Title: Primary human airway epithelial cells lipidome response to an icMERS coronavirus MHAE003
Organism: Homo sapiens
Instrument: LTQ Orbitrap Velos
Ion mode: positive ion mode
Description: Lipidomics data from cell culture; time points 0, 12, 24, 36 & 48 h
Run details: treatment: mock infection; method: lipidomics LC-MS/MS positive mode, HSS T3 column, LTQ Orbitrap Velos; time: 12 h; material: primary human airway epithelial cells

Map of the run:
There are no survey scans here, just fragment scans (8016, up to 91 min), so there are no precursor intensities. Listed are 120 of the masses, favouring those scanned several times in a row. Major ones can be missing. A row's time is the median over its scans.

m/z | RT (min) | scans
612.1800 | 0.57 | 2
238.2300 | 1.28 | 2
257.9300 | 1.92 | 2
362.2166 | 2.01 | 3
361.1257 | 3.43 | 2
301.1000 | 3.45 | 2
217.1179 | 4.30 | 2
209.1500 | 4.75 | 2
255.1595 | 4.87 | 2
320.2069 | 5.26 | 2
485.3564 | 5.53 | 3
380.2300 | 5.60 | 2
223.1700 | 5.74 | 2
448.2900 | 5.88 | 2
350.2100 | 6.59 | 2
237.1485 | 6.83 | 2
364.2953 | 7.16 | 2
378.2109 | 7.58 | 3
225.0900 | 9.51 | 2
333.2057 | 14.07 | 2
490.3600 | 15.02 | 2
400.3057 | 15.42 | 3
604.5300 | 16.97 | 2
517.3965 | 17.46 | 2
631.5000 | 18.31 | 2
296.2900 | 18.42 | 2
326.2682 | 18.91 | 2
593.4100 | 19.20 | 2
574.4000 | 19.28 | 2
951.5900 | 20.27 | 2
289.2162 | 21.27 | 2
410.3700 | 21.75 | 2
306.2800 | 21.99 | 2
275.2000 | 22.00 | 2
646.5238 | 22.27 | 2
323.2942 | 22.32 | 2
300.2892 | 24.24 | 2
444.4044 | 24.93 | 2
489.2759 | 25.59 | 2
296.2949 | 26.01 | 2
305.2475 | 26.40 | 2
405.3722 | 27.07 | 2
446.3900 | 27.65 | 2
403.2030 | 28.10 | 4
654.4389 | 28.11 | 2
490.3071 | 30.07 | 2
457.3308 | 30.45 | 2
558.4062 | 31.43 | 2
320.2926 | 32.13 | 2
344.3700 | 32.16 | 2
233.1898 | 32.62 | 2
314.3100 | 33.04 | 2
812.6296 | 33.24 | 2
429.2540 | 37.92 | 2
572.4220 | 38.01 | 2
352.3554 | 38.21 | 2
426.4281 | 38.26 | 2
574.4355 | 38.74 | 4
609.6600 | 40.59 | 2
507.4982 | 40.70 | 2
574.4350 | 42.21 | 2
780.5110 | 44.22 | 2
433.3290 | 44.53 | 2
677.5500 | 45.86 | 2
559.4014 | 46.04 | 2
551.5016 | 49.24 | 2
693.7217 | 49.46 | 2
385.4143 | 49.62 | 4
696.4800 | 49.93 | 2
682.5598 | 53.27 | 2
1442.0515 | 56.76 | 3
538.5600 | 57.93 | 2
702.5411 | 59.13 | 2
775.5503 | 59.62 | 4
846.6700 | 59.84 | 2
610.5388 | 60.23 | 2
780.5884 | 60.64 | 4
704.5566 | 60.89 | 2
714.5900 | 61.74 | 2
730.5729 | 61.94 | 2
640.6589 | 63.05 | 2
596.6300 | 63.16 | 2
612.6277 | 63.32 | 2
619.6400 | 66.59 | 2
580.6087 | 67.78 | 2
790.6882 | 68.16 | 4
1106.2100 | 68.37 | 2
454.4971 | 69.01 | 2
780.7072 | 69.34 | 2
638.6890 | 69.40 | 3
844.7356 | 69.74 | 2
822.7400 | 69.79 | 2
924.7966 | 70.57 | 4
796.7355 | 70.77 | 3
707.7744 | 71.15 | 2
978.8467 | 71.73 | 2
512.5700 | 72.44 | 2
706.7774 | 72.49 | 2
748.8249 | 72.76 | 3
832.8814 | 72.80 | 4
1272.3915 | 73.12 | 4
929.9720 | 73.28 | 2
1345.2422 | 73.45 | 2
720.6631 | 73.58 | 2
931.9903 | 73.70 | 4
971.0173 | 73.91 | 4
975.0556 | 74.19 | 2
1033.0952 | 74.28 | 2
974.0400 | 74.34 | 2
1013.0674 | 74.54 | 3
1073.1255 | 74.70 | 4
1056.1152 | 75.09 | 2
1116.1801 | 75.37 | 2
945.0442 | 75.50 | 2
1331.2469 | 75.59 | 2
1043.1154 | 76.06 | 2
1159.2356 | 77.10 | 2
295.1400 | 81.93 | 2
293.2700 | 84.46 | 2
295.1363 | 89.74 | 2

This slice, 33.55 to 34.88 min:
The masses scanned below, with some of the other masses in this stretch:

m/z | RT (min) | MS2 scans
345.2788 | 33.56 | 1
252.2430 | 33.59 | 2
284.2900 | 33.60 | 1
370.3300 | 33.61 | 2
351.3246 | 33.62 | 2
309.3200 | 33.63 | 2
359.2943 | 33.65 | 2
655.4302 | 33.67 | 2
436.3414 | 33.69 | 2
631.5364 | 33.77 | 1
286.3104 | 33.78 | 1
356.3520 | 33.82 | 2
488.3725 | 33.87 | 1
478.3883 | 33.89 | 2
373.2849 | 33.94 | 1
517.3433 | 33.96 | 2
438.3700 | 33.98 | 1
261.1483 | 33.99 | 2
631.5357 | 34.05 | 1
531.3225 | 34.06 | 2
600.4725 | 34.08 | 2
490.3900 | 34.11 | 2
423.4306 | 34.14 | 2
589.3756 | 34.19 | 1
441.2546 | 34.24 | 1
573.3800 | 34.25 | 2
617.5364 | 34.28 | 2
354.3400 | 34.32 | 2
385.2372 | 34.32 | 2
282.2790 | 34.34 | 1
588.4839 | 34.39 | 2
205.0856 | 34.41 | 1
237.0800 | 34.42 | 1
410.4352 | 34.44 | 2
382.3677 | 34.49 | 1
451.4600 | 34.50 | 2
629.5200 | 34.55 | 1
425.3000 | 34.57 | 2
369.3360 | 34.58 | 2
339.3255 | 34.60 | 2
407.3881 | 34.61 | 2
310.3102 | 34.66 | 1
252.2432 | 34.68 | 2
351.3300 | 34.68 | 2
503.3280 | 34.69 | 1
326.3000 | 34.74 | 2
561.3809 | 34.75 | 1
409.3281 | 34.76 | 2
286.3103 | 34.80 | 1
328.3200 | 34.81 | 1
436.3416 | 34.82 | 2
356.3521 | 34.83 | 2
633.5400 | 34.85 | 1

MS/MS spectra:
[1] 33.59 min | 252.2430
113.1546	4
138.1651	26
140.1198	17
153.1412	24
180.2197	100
Ion formula C15H30N3+; adduct and structure open. This scan alone may not settle the call. Some main peaks are unassigned, so the spectrum may be mixed.

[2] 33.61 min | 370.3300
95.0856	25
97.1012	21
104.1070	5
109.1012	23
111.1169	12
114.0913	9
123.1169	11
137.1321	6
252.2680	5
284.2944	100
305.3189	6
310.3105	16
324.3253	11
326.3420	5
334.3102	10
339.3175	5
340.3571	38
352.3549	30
Likely formula C22H43NO3 ([M+H]+, ion C22H44NO3+). (p = 0.81).
Fragment ions: 95.0856 C7H11+; 97.1012 C7H13+; 104.1070 C5H14NO+; 109.1012 C8H13+; 111.1169 C8H15+; 114.0913 C6H12NO+; 123.1169 C9H15+; 137.1321 C10H17+; 252.2680 C17H34N+; 284.2944 C18H38NO+; 310.3105 C20H40NO+; 324.3253 C21H42NO+; 326.3420 C21H44NO+; 334.3102 C22H40NO+

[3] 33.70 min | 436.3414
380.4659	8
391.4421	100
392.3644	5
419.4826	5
Ion formula probably C26H46NO4+. Some main peaks are unassigned, so the spectrum may be mixed.

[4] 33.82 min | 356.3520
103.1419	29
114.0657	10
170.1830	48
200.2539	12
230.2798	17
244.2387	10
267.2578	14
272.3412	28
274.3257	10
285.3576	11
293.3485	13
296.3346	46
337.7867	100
Ion formula probably C22H46NO2+. Some main peaks are unassigned, so the spectrum may be mixed.

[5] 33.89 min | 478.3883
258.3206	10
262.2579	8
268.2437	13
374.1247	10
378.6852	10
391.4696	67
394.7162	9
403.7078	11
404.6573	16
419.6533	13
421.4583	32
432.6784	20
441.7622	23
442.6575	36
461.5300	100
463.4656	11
Ion formula probably C29H52NO4+. This scan alone may not settle the call. Some main peaks are unassigned, so the spectrum may be mixed.

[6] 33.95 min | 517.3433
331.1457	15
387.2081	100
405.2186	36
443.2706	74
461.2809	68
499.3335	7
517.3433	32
Neutral losses: C4H8 to 461.2809. Formula candidates: C31H50O4P+ 0.38; C33H45N2O3+ 0.12.

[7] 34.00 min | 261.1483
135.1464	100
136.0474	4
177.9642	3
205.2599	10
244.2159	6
Ion formula C16H21O3+; adduct and structure open. This scan alone may not settle the call. Some main peaks are unassigned, so the spectrum may be mixed.

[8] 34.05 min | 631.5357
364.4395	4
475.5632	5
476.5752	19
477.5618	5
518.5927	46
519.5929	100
Reads as inorganic or metal-containing ion. This scan alone may not settle the call. (p = 0.78)

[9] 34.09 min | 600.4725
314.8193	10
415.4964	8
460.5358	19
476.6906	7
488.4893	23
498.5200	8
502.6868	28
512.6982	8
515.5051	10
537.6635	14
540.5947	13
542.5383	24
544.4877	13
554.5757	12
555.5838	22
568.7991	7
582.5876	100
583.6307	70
Ion formula probably C34H67NO5P+. This scan alone may not settle the call. Some main peaks are unassigned, so the spectrum may be mixed.

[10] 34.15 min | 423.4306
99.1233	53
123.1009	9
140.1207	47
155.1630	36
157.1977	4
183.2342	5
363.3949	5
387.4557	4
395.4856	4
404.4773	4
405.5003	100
Ion formula probably C27H55N2O+. This scan alone may not settle the call. Some main peaks are unassigned, so the spectrum may be mixed.

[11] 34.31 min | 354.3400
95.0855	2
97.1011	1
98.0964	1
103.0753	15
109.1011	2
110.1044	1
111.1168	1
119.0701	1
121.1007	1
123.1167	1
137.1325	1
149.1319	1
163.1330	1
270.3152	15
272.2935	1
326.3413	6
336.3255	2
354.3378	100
Low-mass fragments fit 149.1319 C11H17+, 123.1167 C9H15+, 119.0701 C5H11O3+, 111.1168 C8H15+, 109.1011 C8H13+, 98.0964 C6H12N+, 97.1011 C7H13+, 95.0855 C7H11+.

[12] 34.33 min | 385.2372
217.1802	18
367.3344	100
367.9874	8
Ion formula C24H33O4+; adduct and structure open. This scan alone may not settle the call. Some main peaks are unassigned, so the spectrum may be mixed.

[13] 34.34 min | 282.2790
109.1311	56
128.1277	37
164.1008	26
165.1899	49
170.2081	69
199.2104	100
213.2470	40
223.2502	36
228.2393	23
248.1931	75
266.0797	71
Ion formula probably C18H36NO+. Some main peaks are unassigned, so the spectrum may be mixed.

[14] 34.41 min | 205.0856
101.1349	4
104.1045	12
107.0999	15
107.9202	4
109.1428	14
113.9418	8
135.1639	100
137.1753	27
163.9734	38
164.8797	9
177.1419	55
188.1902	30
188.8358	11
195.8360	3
Ion formula probably C12H13O3+. This scan alone may not settle the call. Some main peaks are unassigned, so the spectrum may be mixed.

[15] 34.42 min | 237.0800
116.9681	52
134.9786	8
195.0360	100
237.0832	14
Reads as inorganic or metal-containing ion. (p = 0.93)

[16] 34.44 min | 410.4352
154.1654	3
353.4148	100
Ion formula probably C27H56NO+. (p = 0.79).
Fragment ions: 353.4148 C25H53+

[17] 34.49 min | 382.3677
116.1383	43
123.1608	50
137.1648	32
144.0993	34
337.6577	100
Ion formula probably C24H48NO2+. Some main peaks are unassigned, so the spectrum may be mixed.

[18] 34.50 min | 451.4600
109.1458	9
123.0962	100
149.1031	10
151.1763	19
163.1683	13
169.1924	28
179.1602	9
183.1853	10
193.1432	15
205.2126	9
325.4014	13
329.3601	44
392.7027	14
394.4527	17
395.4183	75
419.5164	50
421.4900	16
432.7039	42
Ion formula C29H59N2O+; adduct and structure open. This scan alone may not settle the call. Some main peaks are unassigned, so the spectrum may be mixed.

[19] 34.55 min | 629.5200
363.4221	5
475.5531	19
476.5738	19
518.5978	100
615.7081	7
Reads as inorganic or metal-containing ion. This scan alone may not settle the call. (p = 0.78)

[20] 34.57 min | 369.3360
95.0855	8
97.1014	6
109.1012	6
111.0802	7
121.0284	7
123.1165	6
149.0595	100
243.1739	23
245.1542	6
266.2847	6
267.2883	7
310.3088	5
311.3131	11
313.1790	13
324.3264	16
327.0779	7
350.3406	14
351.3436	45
Low-mass fragments fit 123.1165 C9H15+, 109.1012 C8H13+, 97.1014 C7H13+, 95.0855 C7H11+.

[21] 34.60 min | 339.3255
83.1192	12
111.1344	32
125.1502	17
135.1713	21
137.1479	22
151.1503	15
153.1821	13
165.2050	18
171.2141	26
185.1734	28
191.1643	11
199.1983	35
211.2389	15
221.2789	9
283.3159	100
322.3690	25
Ion formula C22H43O2+; adduct and structure open. This scan alone may not settle the call. Some main peaks are unassigned, so the spectrum may be mixed.

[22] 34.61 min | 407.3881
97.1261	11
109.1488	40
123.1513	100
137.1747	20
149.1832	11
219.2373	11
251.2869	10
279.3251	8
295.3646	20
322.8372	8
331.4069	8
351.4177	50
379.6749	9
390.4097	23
Ion formula C27H51O2+; adduct and structure open. This scan alone may not settle the call. Some main peaks are unassigned, so the spectrum may be mixed.

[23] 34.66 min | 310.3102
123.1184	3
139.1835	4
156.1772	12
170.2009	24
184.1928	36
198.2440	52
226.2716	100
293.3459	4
Ion formula probably C20H40NO+. This scan alone may not settle the call. Some main peaks are unassigned, so the spectrum may be mixed.

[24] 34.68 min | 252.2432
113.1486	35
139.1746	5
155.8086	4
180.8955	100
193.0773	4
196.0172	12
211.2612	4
Ion formula C15H30N3+; adduct and structure open. This scan alone may not settle the call. Some main peaks are unassigned, so the spectrum may be mixed.

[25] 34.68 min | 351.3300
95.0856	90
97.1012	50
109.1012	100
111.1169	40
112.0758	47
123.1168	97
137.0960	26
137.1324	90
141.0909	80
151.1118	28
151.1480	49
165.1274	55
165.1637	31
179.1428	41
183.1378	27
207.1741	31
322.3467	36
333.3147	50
Low-mass fragments fit 151.1480 C11H19+, 137.1324 C10H17+, 123.1168 C9H15+, 111.1169 C8H15+, 109.1012 C8H13+, 97.1012 C7H13+, 95.0856 C7H11+.

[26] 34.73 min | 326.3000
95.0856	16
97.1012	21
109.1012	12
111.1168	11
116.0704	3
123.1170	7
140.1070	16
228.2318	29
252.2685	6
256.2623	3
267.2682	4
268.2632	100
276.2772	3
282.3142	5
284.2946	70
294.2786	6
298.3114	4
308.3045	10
Low-mass fragments fit 123.1170 C9H15+, 111.1168 C8H15+, 109.1012 C8H13+, 97.1012 C7H13+, 95.0856 C7H11+.

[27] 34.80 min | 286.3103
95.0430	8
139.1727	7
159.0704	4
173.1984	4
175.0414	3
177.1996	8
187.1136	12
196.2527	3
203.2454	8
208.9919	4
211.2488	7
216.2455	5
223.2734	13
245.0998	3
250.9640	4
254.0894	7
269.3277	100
Ion formula probably C18H40NO+. This scan alone may not settle the call. Some main peaks are unassigned, so the spectrum may be mixed.

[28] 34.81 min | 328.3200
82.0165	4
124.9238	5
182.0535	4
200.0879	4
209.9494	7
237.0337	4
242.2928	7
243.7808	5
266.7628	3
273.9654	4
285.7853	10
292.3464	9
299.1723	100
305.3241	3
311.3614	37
Ion formula C20H42NO2+; adduct and structure open. Some main peaks are unassigned, so the spectrum may be mixed.

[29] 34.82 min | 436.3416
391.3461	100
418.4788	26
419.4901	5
Ion formula probably C26H46NO4+. (p = 0.76).
Fragment ions: 391.3461 C25H45NO2+•

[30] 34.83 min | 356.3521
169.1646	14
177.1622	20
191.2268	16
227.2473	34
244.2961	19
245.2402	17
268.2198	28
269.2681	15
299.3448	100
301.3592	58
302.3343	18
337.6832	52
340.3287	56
Ion formula probably C22H46NO2+. Some main peaks are unassigned, so the spectrum may be mixed.

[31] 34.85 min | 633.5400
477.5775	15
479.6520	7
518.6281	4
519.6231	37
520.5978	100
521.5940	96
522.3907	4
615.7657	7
Reads as inorganic or metal-containing ion. This scan alone may not settle the call. (p = 0.72)

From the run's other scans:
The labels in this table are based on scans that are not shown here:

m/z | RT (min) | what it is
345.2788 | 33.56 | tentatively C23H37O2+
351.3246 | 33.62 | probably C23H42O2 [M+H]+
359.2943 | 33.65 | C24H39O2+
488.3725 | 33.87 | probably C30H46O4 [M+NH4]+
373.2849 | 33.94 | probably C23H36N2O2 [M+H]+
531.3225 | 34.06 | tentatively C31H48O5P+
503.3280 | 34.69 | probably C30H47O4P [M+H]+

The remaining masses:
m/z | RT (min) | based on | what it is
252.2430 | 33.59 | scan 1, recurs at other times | probably C15H30N3+ (the spectrum may be mixed) (perhaps background, or a peak's tail)
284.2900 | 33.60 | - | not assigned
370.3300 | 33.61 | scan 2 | probably C22H43NO3 [M+H]+
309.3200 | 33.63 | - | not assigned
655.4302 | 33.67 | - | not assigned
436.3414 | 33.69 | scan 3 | tentatively C26H46NO4+ (the spectrum may be mixed)
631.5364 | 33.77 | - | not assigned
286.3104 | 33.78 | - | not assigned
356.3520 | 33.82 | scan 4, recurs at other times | tentatively C22H46NO2+ (the spectrum may be mixed) (perhaps background, or a peak's tail)
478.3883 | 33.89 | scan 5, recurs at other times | tentatively C29H52NO4+ (the spectrum may be mixed) (perhaps background, or a peak's tail)
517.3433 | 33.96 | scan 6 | not assigned
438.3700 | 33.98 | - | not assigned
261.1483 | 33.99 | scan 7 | probably C16H21O3+ (the spectrum may be mixed)
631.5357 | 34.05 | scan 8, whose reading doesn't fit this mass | not assigned
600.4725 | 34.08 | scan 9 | tentatively C34H67NO5P+ (the spectrum may be mixed)
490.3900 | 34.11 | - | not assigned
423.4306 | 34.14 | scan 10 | tentatively C27H55N2O+ (the spectrum may be mixed)
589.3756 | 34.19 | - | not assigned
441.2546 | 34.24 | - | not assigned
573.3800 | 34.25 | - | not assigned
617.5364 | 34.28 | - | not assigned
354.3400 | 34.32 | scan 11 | not assigned
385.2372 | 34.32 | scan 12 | probably C24H33O4+ (the spectrum may be mixed)
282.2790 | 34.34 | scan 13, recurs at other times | tentatively C18H36NO+ (the spectrum may be mixed) (perhaps background, or a peak's tail)
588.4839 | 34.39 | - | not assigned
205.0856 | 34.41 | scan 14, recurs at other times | tentatively C12H13O3+ (the spectrum may be mixed) (perhaps background, or a peak's tail)
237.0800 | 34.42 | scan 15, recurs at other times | probably an inorganic or metal-containing ion (perhaps background, or a peak's tail)
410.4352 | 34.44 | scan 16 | tentatively C27H56NO+
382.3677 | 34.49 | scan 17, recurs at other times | tentatively C24H48NO2+ (the spectrum may be mixed) (perhaps background, or a peak's tail)
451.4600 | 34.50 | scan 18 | probably C29H59N2O+ (the spectrum may be mixed)
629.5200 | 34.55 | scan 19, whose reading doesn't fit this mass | not assigned
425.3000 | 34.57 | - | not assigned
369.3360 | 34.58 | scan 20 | not assigned
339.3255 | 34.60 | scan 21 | probably C22H43O2+ (the spectrum may be mixed)
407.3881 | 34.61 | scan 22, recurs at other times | probably C27H51O2+ (the spectrum may be mixed) (perhaps background, or a peak's tail)
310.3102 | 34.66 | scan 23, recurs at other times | tentatively C20H40NO+ (the spectrum may be mixed) (perhaps background, or a peak's tail)
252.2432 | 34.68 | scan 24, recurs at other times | probably C15H30N3+ (the spectrum may be mixed) (perhaps background, or a peak's tail)
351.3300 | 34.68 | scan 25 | not assigned
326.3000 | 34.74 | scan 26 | not assigned
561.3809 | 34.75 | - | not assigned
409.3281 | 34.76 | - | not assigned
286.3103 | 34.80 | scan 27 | tentatively C18H40NO+ (the spectrum may be mixed)
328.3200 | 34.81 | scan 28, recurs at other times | probably C20H42NO2+ (the spectrum may be mixed) (perhaps background, or a peak's tail)
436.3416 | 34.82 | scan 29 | tentatively C26H46NO4+
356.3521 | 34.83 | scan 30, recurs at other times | tentatively C22H46NO2+ (the spectrum may be mixed) (perhaps background, or a peak's tail)
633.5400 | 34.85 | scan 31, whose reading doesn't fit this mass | not assigned